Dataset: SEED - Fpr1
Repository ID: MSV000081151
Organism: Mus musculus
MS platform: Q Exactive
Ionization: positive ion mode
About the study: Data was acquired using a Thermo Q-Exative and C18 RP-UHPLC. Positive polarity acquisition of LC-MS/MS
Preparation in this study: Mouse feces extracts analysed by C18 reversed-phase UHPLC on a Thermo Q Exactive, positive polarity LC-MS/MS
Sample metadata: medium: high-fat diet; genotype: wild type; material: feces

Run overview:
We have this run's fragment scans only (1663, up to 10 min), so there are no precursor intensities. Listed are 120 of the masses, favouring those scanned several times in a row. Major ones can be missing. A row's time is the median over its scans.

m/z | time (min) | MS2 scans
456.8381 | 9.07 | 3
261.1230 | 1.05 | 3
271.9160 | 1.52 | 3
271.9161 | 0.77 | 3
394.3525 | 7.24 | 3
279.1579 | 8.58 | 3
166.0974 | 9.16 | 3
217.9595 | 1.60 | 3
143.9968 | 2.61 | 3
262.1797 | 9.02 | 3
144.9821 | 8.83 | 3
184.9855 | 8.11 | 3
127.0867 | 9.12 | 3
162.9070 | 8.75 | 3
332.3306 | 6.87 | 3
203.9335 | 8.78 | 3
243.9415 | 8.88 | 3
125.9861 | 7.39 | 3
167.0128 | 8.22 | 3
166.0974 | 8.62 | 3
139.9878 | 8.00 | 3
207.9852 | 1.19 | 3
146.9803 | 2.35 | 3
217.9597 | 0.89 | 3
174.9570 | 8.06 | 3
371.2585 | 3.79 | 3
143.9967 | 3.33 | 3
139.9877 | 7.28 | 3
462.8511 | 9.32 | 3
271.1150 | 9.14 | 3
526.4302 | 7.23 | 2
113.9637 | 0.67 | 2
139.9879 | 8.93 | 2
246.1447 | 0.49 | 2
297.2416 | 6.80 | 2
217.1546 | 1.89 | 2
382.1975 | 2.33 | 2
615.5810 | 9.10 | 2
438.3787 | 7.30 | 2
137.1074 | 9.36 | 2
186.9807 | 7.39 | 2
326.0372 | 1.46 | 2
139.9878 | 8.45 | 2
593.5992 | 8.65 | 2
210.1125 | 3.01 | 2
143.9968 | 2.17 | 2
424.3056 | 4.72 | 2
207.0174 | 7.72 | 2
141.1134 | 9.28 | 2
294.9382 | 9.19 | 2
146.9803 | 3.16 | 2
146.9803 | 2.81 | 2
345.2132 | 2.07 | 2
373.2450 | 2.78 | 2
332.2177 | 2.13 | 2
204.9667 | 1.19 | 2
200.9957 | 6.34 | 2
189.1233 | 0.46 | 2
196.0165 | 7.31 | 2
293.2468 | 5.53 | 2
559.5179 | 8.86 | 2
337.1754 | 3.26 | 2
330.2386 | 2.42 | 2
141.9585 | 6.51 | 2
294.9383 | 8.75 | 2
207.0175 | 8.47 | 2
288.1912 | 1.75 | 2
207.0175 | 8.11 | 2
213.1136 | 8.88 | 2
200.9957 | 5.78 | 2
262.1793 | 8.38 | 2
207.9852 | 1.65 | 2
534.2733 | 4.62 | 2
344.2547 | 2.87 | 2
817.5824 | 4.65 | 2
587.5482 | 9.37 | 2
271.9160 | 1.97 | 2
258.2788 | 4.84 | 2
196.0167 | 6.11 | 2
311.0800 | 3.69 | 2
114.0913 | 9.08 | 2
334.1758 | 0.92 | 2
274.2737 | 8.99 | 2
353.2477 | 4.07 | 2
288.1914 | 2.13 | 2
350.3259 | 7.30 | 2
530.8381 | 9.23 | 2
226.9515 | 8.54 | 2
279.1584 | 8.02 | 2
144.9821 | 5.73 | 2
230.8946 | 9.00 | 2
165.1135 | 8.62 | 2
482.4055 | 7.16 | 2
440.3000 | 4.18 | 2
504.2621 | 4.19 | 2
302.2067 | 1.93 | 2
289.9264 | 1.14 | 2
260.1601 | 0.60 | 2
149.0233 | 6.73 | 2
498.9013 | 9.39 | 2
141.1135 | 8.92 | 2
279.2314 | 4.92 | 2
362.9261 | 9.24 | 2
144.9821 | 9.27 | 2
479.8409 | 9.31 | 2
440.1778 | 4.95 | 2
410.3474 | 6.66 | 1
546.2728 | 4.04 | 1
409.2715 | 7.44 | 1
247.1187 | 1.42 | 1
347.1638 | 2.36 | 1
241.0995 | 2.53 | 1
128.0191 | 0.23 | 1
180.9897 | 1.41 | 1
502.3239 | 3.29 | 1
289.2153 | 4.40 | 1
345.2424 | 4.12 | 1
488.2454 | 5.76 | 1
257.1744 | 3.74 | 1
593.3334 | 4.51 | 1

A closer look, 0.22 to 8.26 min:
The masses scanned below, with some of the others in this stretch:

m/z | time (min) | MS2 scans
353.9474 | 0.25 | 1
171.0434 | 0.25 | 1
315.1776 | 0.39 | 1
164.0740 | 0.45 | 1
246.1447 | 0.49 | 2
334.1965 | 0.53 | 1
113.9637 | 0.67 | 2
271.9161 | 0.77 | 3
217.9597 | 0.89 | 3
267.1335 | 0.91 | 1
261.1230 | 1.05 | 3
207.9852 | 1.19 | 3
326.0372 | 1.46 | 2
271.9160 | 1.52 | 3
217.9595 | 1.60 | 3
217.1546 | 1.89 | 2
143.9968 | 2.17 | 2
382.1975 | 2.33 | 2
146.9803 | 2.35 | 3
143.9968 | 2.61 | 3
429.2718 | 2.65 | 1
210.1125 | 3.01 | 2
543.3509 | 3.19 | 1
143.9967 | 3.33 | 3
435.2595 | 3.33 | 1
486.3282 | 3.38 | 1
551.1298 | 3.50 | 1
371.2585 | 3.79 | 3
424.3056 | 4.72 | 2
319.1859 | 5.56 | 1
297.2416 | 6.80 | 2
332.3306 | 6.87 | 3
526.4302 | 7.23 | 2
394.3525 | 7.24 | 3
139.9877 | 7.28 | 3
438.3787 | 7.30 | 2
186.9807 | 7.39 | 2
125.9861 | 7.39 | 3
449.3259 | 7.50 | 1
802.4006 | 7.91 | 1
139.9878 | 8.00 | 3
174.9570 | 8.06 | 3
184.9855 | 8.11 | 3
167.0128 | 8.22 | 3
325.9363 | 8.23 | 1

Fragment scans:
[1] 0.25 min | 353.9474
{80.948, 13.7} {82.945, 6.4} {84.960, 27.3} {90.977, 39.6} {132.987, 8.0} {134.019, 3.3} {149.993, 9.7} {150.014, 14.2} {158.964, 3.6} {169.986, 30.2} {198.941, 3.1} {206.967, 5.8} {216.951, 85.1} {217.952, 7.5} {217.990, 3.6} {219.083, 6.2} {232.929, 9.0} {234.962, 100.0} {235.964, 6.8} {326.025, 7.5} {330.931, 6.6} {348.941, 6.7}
Likely inorganic or metal-containing ion. Confidence 0.65.

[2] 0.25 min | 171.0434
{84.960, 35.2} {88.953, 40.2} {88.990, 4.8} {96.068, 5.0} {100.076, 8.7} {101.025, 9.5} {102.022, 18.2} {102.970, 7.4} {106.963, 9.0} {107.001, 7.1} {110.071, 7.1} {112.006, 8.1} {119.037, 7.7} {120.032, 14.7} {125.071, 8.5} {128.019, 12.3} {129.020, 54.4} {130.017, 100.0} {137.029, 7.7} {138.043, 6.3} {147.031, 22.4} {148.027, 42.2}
Small ions: 110.071 C5H8N3+.

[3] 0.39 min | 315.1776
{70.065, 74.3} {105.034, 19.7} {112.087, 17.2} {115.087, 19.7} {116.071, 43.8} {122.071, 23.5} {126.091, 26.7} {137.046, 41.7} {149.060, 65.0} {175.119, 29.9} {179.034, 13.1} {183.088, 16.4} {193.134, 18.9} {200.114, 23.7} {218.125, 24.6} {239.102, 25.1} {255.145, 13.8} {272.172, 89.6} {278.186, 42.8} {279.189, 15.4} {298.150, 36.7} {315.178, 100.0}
Likely formula C12H22N6O4 ([M+H]+, ion C12H23N6O4+). Confidence 0.99.
Peak assignments: 315.178 = precursor; 298.150 = C12H20N5O4+ loss of NH3; 272.172 = C11H22N5O3+ loss of HNCO; 255.145 = C11H19N4O3+ loss of CH4N2O; 218.125 = C7H16N5O3+ loss of C5H7NO; 200.114 = C7H14N5O2+; 183.088 = C7H11N4O2+; 175.119 = C6H15N4O2+; 137.046 = C5H5N4O+; 126.091 = C7H12NO+; 122.071 = C6H8N3+; 116.071 = C5H10NO2+; 115.087 = C5H11N2O+; 112.087 = C5H10N3+; 105.034 = C7H5O+; 70.065 = C4H8N+

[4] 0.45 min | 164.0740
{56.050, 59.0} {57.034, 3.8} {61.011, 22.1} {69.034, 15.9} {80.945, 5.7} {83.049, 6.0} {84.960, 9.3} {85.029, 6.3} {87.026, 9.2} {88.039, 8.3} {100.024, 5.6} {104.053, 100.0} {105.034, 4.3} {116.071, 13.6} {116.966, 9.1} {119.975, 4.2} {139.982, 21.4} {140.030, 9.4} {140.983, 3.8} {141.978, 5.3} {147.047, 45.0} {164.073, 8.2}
[M+H]+ of C6H13NO2S. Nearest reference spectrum Methionine methyl ester, COC(=O)C(N)CCSC; the fit is partial, so an isomer is as likely.
Peak assignments: 164.073 = precursor; 147.047 = C6H11O2S+ loss of NH3; 116.071 = C5H10NO2+ loss of CH4S; 104.053 = C4H10NS+ loss of C2H4O2; 88.039 = C3H6NO2+ loss of C3H8S; 87.026 = C4H7S+ loss of C2H7NO2; 61.011 = C2H5S+; 56.050 = C3H6N+

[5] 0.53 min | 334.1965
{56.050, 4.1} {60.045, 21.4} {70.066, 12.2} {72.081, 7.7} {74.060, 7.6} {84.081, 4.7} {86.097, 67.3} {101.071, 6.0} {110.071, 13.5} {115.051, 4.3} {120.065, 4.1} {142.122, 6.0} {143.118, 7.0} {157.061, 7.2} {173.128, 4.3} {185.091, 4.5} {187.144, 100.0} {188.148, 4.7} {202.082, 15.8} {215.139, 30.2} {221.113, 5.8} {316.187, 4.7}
Tentatively Leu-Thr-Thr, CC(C)CC(N)C(=O)NC(C(=O)NC(C(=O)O)C(C)O)C(C)O or a related isomer (C14H27N3O6, [M+H]+). Confidence 0.51.
Structure candidates for C14H27N3O6 [M+H]+, most likely first: Leu-Thr-Thr, CC(C)CC(N)C(=O)NC(C(=O)NC(C(=O)O)C(C)O)C(C)O: 0.28; Ile-Thr-Thr, CCC(C)C(N)C(=O)NC(C(=O)NC(C(=O)O)C(C)O)C(C)O: 0.08; something else: 0.64
Peak assignments: 316.187 = C14H26N3O5+ loss of H2O; 221.113 = C8H17N2O5+; 215.139 = C10H19N2O3+; 202.082 = C7H12N3O4+; 187.144 = C9H19N2O2+; 185.091 = C8H13N2O3+; 173.128 = C8H17N2O2+; 157.061 = C6H9N2O3+; 143.118 = C7H15N2O+; 142.122 = C8H16NO+; 120.065 = C4H10NO3+; 115.051 = C4H7N2O2+; 110.071 = C5H8N3+; 101.071 = C4H9N2O+; 86.097 = C5H12N+; 84.081 = C5H10N+; 74.060 = C3H8NO+; 72.081 = C4H10N+; 70.066 = C4H8N+; 60.045 = C2H6NO+; 56.050 = C3H6N+

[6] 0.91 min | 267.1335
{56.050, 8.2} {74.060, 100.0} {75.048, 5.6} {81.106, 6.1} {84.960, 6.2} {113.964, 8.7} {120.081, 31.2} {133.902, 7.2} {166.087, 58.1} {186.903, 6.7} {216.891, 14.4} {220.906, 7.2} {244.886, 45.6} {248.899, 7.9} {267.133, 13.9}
Likely formula C13H18N2O4 ([M+H]+, ion C13H19N2O4+). Confidence 0.95. Likely class: Carboxylic acids and derivatives.
Structure candidates for C13H18N2O4 [M+H]+, most likely first: H-Thr-Phe-OH, CC(O)C(N)C(=O)NC(Cc1ccccc1)C(=O)O: 0.21; something else: 0.79
Peak assignments: 267.133 = precursor; 166.087 = C9H12NO2+; 120.081 = C8H10N+; 74.060 = C3H8NO+; 56.050 = C3H6N+

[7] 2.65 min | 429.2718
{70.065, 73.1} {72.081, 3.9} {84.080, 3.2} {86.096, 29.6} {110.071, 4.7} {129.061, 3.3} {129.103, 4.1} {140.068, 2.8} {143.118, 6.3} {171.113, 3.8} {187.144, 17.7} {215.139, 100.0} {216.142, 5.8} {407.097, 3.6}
The ion is C20H37N4O6+. Confidence 1.00.
Peak assignments: 215.139 = C10H19N2O3+; 187.144 = C9H19N2O2+; 143.118 = C7H15N2O+; 110.071 = C5H8N3+; 86.096 = C5H12N+; 70.065 = C4H8N+

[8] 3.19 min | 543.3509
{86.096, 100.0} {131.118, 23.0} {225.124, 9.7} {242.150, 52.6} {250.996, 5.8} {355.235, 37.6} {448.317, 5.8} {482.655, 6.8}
Small ions: 131.118 C6H15N2O+, 86.096 C5H12N+.

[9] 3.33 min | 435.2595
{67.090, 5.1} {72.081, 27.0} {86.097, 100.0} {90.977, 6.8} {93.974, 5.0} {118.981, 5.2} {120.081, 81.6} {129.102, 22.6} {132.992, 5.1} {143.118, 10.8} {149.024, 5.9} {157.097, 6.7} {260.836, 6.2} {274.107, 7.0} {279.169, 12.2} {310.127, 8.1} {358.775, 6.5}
Likely formula C22H34N4O5 ([M+H]+, ion C22H35N4O5+). Confidence 0.96. Likely class: Polypeptides.
Structure candidates for C22H34N4O5 [M+H]+, most likely first: CC(C)CC(NC(=O)CNC(=O)C(N)C(C)C)C(=O)NC(Cc1ccccc1)C(=O)O (in silico): 0.14; something else: 0.86
Peak assignments: 279.169 = C15H23N2O3+; 274.107 = C15H16NO4+; 157.097 = C7H13N2O2+; 149.024 = C8H5O3+; 143.118 = C7H15N2O+; 129.102 = C6H13N2O+; 120.081 = C8H10N+; 86.097 = C5H12N+; 72.081 = C4H10N+

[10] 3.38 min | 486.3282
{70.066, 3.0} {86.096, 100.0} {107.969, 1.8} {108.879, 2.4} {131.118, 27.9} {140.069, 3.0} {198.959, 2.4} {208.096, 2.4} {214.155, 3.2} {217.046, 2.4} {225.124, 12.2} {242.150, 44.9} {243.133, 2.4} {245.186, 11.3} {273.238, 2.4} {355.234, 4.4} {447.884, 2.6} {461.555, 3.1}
Likely formula C23H43N5O6 ([M+H]+, ion C23H44N5O6+). Confidence 0.97.
Peak assignments: 355.234 = C17H31N4O4+; 245.186 = C12H25N2O3+; 242.150 = C11H20N3O3+; 225.124 = C11H17N2O3+; 131.118 = C6H15N2O+; 86.096 = C5H12N+

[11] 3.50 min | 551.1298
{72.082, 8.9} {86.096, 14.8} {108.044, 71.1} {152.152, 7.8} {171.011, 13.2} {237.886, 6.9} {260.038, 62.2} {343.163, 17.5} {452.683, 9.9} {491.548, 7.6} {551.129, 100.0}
Small ions: 108.044 C6H6NO+, 86.096 C5H12N+.

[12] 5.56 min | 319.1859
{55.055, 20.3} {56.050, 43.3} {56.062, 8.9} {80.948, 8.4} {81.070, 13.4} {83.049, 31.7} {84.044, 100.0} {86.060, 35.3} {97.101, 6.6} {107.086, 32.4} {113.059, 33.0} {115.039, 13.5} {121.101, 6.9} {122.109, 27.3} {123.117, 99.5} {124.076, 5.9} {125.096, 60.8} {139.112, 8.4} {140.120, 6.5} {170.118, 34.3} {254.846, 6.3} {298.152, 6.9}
Likely formula C14H23NO6 ([M+NH4]+, ion C14H27N2O6+). This ion alone may not settle the call. Confidence 0.81.
Peak assignments: 170.118 = C9H16NO2+; 139.112 = C9H15O+; 125.096 = C8H13O+; 124.076 = C7H10NO+; 123.117 = C9H15+; 121.101 = C9H13+; 115.039 = C5H7O3+; 113.059 = C6H9O2+; 107.086 = C8H11+; 97.101 = C7H13+; 86.060 = C4H8NO+; 84.044 = C4H6NO+; 83.049 = C5H7O+; 81.070 = C6H9+; 56.050 = C3H6N+; 55.055 = C4H7+

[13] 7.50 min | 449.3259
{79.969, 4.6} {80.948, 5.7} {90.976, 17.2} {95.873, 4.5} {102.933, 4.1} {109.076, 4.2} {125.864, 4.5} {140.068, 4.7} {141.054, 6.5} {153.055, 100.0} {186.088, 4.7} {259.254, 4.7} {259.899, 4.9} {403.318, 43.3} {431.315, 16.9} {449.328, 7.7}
Precursor loses H2O to 431.315. Small ions: 153.055 C8H9O3+.

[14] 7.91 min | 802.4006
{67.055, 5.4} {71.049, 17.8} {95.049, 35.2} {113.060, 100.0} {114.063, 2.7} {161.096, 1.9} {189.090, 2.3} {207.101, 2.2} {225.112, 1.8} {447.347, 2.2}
Small ions: 113.060 C6H9O2+, 95.049 C6H7O+, 71.049 C4H7O+, 67.055 C5H7+.

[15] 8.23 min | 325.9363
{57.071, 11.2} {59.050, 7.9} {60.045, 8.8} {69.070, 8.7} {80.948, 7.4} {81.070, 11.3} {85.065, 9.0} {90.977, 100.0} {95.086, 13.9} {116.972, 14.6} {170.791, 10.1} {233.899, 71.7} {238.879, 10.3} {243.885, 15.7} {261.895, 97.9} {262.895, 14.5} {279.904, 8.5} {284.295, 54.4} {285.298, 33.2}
Likely inorganic or metal-containing ion. Confidence 0.80.

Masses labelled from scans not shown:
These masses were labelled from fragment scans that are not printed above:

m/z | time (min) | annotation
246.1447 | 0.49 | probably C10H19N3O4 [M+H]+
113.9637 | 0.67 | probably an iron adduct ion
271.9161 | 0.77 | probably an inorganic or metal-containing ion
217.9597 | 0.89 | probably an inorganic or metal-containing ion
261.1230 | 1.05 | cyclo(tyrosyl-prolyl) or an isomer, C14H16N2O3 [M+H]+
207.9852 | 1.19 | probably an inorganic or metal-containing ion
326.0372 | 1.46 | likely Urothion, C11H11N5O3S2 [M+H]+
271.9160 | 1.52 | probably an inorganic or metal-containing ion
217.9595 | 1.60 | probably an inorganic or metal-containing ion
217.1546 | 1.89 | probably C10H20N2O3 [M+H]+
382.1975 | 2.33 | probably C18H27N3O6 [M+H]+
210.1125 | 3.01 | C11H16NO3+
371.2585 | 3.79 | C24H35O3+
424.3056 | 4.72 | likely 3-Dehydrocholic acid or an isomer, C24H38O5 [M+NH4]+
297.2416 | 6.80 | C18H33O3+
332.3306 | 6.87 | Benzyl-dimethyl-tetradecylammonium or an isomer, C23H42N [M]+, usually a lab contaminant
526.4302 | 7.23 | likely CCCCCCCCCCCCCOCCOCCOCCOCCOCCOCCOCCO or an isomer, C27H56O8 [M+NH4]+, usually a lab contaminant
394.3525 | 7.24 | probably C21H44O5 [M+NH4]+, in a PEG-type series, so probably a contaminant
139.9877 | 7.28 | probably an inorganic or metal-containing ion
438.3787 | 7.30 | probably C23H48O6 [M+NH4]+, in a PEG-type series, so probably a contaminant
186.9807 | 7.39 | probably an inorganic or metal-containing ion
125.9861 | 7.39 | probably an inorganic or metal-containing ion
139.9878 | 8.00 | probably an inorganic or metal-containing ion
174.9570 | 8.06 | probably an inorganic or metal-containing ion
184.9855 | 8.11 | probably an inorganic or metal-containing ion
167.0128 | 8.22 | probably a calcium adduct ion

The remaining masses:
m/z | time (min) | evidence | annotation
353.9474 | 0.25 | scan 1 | probably an inorganic or metal-containing ion
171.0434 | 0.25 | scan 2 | unknown
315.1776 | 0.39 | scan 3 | probably C12H22N6O4 [M+H]+
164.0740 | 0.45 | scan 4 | tentatively Methionine methyl ester or an isomer, C6H13NO2S [M+H]+
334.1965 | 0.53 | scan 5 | tentatively Leu-Thr-Thr or an isomer, C14H27N3O6 [M+H]+
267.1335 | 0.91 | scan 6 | probably C13H18N2O4 [M+H]+
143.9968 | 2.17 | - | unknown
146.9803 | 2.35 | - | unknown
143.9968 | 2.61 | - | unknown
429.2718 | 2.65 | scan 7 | C20H37N4O6+
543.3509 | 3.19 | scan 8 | unknown
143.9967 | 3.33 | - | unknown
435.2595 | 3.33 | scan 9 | probably C22H34N4O5 [M+H]+
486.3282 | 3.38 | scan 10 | probably C23H43N5O6 [M+H]+
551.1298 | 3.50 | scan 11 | unknown
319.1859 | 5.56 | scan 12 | probably C14H23NO6 [M+NH4]+
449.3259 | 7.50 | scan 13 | unknown
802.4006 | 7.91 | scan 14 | unknown
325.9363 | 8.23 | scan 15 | probably an inorganic or metal-containing ion